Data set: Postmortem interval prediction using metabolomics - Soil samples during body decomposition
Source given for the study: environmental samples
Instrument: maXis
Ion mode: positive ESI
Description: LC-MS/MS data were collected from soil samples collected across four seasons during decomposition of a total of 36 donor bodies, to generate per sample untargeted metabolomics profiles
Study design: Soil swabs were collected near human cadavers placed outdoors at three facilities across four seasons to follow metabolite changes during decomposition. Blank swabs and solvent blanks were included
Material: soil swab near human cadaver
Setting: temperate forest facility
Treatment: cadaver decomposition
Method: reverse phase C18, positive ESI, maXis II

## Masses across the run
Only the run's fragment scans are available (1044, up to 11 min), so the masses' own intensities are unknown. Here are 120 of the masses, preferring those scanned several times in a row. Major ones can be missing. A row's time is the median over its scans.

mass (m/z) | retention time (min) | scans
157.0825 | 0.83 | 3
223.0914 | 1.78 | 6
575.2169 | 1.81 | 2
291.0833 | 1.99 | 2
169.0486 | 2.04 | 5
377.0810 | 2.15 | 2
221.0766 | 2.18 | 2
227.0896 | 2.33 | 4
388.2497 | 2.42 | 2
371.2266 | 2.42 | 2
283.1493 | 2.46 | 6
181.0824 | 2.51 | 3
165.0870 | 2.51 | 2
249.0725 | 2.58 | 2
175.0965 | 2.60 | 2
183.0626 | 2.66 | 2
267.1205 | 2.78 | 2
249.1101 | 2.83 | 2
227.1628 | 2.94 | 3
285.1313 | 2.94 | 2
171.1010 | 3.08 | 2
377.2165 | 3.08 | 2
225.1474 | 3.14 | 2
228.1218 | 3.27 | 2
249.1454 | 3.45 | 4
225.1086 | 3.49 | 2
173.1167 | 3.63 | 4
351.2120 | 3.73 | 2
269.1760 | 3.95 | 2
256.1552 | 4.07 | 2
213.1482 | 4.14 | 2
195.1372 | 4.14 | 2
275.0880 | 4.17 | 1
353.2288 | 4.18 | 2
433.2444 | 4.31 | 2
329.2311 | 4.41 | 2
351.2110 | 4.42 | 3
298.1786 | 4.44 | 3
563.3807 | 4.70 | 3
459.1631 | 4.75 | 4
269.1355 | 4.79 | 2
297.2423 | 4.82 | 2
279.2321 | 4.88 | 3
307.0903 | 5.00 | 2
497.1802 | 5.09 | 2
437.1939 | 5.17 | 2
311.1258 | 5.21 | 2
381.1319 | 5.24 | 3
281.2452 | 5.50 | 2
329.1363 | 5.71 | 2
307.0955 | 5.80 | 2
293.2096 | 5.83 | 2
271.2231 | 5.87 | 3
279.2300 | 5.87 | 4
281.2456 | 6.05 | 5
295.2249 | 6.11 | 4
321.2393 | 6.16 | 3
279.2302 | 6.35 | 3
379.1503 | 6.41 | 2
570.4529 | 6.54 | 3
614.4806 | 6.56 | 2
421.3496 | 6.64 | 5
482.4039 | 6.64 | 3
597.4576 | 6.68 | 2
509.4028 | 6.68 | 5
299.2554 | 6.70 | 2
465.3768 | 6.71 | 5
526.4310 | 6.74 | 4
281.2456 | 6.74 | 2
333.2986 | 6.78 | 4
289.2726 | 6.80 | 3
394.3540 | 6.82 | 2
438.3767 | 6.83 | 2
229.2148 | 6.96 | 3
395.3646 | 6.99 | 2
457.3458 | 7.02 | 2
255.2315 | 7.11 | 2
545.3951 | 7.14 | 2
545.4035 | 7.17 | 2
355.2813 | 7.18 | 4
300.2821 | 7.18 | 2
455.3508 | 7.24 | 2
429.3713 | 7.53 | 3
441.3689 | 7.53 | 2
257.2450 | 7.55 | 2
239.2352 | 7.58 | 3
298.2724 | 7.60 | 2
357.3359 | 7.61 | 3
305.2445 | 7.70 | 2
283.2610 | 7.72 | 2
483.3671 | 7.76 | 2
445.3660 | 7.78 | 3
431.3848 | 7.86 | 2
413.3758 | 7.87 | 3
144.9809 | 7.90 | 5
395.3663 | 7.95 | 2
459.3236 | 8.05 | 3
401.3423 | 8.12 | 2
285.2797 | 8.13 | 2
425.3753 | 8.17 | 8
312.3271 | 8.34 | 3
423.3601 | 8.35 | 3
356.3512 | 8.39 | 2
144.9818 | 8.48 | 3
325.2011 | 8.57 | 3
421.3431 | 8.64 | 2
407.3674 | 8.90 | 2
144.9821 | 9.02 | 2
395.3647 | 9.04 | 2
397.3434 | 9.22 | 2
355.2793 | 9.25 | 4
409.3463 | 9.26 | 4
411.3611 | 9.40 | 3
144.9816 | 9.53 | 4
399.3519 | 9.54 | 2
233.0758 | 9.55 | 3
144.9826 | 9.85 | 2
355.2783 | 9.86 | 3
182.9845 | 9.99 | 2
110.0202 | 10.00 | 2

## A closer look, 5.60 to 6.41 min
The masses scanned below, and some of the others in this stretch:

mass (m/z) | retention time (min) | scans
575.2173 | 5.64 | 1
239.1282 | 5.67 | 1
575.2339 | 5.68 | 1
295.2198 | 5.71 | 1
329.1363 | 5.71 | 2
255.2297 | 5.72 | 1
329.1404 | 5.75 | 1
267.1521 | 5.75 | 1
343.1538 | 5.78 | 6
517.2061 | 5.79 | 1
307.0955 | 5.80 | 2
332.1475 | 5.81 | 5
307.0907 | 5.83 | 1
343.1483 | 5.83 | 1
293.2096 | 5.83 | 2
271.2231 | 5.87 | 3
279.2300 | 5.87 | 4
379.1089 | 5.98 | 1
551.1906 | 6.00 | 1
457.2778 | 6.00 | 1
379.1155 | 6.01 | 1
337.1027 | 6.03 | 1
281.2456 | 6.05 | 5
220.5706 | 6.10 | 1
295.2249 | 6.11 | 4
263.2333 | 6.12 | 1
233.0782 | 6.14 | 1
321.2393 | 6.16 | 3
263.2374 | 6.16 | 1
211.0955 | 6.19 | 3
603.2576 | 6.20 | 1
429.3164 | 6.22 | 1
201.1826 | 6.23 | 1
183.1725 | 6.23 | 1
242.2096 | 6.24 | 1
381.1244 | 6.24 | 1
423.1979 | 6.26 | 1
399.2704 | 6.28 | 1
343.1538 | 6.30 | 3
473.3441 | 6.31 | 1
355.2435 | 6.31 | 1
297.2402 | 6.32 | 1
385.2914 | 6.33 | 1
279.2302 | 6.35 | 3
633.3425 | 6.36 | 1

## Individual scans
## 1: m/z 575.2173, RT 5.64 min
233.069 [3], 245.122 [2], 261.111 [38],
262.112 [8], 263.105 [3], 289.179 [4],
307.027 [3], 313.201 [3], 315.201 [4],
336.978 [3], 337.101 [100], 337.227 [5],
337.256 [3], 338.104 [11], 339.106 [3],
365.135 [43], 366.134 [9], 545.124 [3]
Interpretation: Best ion formula, uncertain: C31H36NaO9+. Confidence 0.60.
Assigned peaks:
337.101 C18H18NaO5+

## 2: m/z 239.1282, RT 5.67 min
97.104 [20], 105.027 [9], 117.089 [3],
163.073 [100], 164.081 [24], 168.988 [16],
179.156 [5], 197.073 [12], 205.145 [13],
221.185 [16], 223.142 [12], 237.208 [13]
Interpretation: Composition C13H19O4+; not identified further. A better scan would help confirm this. Some main peaks are unassigned, so the spectrum may be mixed.

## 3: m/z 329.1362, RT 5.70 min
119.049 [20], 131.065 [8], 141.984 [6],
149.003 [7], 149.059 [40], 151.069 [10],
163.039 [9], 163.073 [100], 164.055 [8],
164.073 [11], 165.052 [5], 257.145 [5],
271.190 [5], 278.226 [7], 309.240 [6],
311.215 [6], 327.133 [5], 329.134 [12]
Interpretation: Best ion formula, uncertain: C19H21O5+. A better scan would help confirm this. Confidence 0.78.
Assigned peaks:
119.049 C8H7O+
149.059 C9H9O2+ loss of C10H12O3
163.039 C9H7O3+ loss of C10H14O2
163.073 C10H11O2+ loss of C9H10O3

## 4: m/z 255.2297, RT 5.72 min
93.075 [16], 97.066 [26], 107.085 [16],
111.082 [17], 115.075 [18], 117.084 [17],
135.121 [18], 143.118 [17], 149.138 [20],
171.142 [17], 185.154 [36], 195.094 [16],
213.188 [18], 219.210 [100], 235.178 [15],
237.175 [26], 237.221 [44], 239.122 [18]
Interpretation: Best ion formula, uncertain: C16H31O2+.

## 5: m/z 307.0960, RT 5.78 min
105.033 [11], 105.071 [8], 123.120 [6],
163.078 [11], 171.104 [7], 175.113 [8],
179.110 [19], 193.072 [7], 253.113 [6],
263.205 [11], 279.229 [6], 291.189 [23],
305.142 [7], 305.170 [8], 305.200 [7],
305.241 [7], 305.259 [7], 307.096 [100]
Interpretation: Best ion formula, uncertain: C17H16NaO4+. A better scan would help confirm this.

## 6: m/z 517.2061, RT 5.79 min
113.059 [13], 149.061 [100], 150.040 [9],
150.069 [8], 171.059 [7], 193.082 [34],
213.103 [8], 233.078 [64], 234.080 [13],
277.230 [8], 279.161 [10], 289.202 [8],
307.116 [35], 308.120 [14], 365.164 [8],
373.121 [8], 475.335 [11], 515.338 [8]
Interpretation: Best ion formula, uncertain: C27H33O10+. Confidence 0.87. Likely class: Benzene and substituted derivatives. A better scan would help confirm this.
Assigned peaks:
113.059 C6H9O2+
149.061 C9H9O2+
233.078 C13H13O4+
279.161 C16H23O4+
307.116 C16H19O6+
Ranked candidates for C27H32O10 [M+H]+:
0.12 O=C(CCCC(=O)OCCOCCOC(=O)c1ccccc1)OCCOCCOC(=O)c1ccccc1 (in silico)
0.03 CC(C)(C(=O)OCCOCCOC(=O)c1ccccc1)C(=O)OCCOCCOC(=O)c1ccccc1 (in silico)
0.85 other

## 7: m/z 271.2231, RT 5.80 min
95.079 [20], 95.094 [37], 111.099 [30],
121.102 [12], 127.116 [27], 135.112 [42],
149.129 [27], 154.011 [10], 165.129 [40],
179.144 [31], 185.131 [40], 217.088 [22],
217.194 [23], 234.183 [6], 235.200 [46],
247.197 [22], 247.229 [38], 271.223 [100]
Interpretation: Best ion formula, uncertain: C16H31O3+. A better scan would help confirm this.

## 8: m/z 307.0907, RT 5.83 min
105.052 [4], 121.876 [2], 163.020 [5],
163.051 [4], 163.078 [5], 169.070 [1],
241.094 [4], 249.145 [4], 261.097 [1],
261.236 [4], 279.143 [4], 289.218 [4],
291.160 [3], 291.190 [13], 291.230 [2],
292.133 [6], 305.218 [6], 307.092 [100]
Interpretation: Best ion formula, uncertain: C17H16NaO4+. A better scan would help confirm this.

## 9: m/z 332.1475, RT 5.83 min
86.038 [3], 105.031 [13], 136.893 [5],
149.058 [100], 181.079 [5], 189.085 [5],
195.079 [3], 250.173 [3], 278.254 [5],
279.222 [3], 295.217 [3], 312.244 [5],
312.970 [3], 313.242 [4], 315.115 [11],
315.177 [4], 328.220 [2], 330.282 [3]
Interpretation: Composition C18H22NO5+; not identified further. A better scan would help confirm this. Confidence 0.96.
Assigned peaks:
149.058 C9H9O2+ loss of C9H13NO3

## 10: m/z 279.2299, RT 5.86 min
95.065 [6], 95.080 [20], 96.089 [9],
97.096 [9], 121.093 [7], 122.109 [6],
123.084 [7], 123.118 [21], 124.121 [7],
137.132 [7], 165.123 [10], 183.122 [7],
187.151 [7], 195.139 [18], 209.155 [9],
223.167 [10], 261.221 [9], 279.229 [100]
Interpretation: Best ion formula, uncertain: C18H31O2+.

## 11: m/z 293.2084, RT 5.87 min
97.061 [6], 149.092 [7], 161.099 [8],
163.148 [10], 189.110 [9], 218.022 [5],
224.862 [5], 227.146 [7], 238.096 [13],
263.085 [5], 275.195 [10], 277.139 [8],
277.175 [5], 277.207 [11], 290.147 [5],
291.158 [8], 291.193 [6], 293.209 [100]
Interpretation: Best ion formula, uncertain: C18H29O3+. A better scan would help confirm this.

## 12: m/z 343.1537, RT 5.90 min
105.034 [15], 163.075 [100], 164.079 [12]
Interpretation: Tentatively Di(propylene glycol) dibenzoate, CC(COCC(C)OC(=O)c1ccccc1)OC(=O)c1ccccc1 (C20H22O5, [M+H]+). Confidence 0.61. Likely class: Benzene and substituted derivatives.
Assigned peaks:
105.034 C7H5O+
163.075 C10H11O2+ loss of C10H12O3
Ranked candidates for C20H22O5 [M+H]+:
0.61 Di(propylene glycol) dibenzoate, CC(COCC(C)OC(=O)c1ccccc1)OC(=O)c1ccccc1
0.11 2-(2-benzoyloxypropoxy)propyl benzoate, CC(COC(=O)c1ccccc1)OCC(C)OC(=O)c1ccccc1
0.10 3-(3-benzoyloxypropoxy)propyl benzoate, O=C(OCCCOCCCOC(=O)c1ccccc1)c1ccccc1
0.09 2-(1-benzoyloxypropan-2-yloxy)propyl benzoate, CC(COC(=O)c1ccccc1)OC(C)COC(=O)c1ccccc1
0.09 other

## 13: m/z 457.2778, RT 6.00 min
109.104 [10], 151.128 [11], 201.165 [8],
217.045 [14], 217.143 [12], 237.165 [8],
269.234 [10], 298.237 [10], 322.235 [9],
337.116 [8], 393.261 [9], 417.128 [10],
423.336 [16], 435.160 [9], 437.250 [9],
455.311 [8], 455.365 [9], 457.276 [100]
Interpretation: Best ion formula, uncertain: C22H42NaO8+. This ion alone may not settle the call.

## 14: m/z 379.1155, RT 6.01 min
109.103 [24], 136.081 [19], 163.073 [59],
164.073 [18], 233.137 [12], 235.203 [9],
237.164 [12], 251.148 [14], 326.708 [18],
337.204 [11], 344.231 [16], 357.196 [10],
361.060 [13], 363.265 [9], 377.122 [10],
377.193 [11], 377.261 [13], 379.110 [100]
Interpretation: Best ion formula, uncertain: C20H20NaO6+. A better scan would help confirm this.

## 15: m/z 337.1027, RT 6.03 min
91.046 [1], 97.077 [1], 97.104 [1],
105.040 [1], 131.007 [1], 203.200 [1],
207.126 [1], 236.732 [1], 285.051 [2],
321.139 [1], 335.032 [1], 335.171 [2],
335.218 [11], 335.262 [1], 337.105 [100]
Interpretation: Best ion formula, uncertain: C18H18NaO5+. This ion alone may not settle the call.

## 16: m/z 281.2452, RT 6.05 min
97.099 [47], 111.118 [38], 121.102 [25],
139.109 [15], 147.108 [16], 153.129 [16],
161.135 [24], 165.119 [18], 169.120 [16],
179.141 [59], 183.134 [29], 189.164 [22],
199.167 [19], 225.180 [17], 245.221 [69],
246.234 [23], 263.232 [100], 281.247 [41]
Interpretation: Best ion formula, uncertain: C18H33O2+.

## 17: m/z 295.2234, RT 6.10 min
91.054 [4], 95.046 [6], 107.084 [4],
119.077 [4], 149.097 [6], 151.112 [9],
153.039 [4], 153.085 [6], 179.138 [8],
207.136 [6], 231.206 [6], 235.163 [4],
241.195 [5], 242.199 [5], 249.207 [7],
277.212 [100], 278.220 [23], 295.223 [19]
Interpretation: Composition C18H31O3+; not identified further. A better scan would help confirm this.

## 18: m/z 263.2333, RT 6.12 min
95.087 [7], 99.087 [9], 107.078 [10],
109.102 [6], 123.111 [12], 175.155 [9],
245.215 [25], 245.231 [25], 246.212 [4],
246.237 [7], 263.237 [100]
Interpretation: Best ion formula, uncertain: C18H31O+. A better scan would help confirm this.

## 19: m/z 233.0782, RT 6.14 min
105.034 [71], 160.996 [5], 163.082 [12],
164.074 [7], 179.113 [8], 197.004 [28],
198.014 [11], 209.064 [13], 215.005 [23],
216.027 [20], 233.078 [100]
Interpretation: Best ion formula, uncertain: C11H14NaO4+. This ion alone may not settle the call.

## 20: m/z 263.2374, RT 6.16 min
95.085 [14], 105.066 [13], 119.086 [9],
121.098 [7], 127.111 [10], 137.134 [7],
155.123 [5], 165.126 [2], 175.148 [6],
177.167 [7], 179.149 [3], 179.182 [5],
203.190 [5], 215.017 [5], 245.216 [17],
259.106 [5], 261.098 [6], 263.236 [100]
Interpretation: Composition C18H31O+; not identified further. A better scan would help confirm this.

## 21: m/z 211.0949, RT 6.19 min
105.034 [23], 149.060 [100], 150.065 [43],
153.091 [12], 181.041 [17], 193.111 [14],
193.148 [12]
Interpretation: Likely 2-(2-Hydroxyethoxy)ethyl benzoate, O=C(OCCOCCO)c1ccccc1 (C11H14O4, [M+H]+). Confidence 0.73.
Assigned peaks:
105.034 C7H5O+ benzoyl
149.060 C9H9O2+ (*CCOC(=O)c1ccccc1)
153.091 C9H13O2+ loss of C2H2O2
Ranked candidates for C11H14O4 [M+H]+:
0.73 2-(2-Hydroxyethoxy)ethyl benzoate, O=C(OCCOCCO)c1ccccc1
0.27 other

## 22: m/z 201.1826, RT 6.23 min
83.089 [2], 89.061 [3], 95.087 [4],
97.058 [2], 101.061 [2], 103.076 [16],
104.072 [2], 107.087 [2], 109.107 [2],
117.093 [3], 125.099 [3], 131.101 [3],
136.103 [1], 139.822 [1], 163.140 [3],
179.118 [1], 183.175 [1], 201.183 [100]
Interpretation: Best ion formula, uncertain: C12H25O2+. Confidence 0.66.
Assigned peaks:
95.087 C7H11+
101.061 C5H9O2+ loss of C7H16
103.076 C5H11O2+ loss of C7H14
107.087 C8H11+
183.175 C12H23O+ loss of H2O
201.183 precursor

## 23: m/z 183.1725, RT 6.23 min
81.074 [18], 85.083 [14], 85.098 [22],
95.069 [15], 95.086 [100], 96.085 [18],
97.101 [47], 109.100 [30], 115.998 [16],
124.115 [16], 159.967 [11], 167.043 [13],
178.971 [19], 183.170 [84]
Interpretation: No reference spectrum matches. Tentative formulas, best first: C12H23O+, score 0.30. Small ions: 97.101 C7H13+.

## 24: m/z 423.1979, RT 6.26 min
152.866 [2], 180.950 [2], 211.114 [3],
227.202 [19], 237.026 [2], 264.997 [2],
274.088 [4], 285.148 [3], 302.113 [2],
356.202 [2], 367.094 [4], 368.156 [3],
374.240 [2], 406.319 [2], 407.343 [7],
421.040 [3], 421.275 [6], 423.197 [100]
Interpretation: Composition C20H32NaO8+; not identified further. This ion alone may not settle the call.

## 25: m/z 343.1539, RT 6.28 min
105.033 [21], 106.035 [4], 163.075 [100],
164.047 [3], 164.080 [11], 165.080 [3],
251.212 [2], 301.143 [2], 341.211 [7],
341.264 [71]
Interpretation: Tentatively Di(propylene glycol) dibenzoate, CC(COCC(C)OC(=O)c1ccccc1)OC(=O)c1ccccc1 (C20H22O5, [M+H]+). Confidence 0.70.
Assigned peaks:
105.033 C7H5O+
163.075 C10H11O2+ loss of C10H12O3
Ranked candidates for C20H22O5 [M+H]+:
0.70 Di(propylene glycol) dibenzoate, CC(COCC(C)OC(=O)c1ccccc1)OC(=O)c1ccccc1
0.12 2-(2-benzoyloxypropoxy)propyl benzoate, CC(COC(=O)c1ccccc1)OCC(C)OC(=O)c1ccccc1
0.08 3-(3-benzoyloxypropoxy)propyl benzoate, O=C(OCCCOCCCOC(=O)c1ccccc1)c1ccccc1
0.10 other

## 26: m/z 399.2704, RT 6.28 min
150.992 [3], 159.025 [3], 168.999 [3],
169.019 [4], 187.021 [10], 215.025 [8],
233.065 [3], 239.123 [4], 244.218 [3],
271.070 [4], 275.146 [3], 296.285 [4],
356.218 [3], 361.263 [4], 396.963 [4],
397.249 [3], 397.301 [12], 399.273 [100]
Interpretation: Composition C20H40NaO6+; not identified further. This ion alone may not settle the call.

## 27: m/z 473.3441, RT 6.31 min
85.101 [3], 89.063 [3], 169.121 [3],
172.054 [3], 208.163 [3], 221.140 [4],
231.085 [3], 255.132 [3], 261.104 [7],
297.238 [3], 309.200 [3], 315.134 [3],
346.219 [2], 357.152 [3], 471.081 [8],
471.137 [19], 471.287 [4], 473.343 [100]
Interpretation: Best ion formula, uncertain: C24H50NaO7+. This ion alone may not settle the call.

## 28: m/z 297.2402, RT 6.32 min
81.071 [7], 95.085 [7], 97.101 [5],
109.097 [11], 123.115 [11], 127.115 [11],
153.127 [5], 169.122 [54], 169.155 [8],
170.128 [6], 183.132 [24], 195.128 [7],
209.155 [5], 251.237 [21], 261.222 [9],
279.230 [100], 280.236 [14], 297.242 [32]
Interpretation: Composition C18H33O3+; not identified further. A better scan would help confirm this. Confidence 0.94.
Assigned peaks:
81.071 C6H9+
95.085 C7H11+
97.101 C7H13+
123.115 C9H15+ loss of C9H18O3
153.127 C10H17O+ loss of C8H16O2
169.122 C10H17O2+ loss of C8H16O
209.155 C13H21O2+ loss of C5H12O
251.237 C17H31O+ loss of CH2O2
261.222 C18H29O+ loss of 2 H2O
279.230 C18H31O2+ loss of H2O
297.242 precursor

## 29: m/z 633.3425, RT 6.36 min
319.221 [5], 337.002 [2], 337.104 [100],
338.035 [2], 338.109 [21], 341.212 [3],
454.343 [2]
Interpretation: Best ion formula, uncertain: C36H50NaO8+. Confidence 0.67.
Assigned peaks:
319.221 C18H32NaO3+

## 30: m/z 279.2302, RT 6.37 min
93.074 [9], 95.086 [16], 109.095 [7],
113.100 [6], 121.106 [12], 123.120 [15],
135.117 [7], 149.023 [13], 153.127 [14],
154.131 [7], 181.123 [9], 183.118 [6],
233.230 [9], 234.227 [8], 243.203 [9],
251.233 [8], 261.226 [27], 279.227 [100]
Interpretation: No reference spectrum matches. No confident formula. Small ions: 95.086 C7H11+.

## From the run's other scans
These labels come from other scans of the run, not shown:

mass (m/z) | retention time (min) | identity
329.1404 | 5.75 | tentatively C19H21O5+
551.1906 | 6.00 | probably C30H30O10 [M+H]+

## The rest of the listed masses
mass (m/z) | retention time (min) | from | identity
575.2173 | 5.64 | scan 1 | tentatively C31H36NaO9+
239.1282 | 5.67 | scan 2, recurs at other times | probably C13H19O4+ (the spectrum may be mixed) (perhaps background, or a peak's tail)
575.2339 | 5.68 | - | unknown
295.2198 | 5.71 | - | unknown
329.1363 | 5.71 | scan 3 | tentatively C19H21O5+
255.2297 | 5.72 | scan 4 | tentatively C16H31O2+
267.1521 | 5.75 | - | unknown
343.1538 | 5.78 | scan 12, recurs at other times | tentatively Di(propylene glycol) dibenzoate, C20H22O5 [M+H]+, usually a lab contaminant (perhaps background, or a peak's tail)
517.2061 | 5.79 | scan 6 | tentatively C27H33O10+
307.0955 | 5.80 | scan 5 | tentatively C17H16NaO4+
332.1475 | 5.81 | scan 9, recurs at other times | probably C18H22NO5+ (perhaps background, or a peak's tail)
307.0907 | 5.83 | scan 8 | tentatively C17H16NaO4+
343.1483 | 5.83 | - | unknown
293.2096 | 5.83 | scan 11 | tentatively C18H29O3+
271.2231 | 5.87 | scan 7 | tentatively C16H31O3+
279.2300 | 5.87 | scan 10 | tentatively C18H31O2+
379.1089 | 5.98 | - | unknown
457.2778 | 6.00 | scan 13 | tentatively C22H42NaO8+
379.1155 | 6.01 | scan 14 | tentatively C20H20NaO6+
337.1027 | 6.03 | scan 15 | tentatively C18H18NaO5+
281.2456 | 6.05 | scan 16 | tentatively C18H33O2+
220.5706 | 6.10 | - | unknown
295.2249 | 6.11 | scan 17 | probably C18H31O3+
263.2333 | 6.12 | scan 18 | tentatively C18H31O+
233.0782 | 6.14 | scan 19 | tentatively C11H14NaO4+
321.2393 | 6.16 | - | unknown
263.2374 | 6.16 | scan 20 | probably C18H31O+
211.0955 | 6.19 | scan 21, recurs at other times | likely 2-(2-Hydroxyethoxy)ethyl benzoate, C11H14O4 [M+H]+, usually a lab contaminant (perhaps background, or a peak's tail)
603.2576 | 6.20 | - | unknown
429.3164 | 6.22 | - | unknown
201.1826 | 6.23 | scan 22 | tentatively C12H25O2+
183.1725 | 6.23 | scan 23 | unknown
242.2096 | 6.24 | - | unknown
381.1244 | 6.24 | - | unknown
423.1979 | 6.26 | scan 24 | probably C20H32NaO8+
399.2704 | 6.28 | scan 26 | probably C20H40NaO6+
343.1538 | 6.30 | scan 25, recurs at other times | tentatively Di(propylene glycol) dibenzoate, C20H22O5 [M+H]+, usually a lab contaminant (perhaps background, or a peak's tail)
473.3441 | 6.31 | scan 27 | tentatively C24H50NaO7+
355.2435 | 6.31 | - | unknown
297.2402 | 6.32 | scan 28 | probably C18H33O3+
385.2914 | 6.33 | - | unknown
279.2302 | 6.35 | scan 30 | unknown
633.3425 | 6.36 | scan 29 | tentatively C36H50NaO8+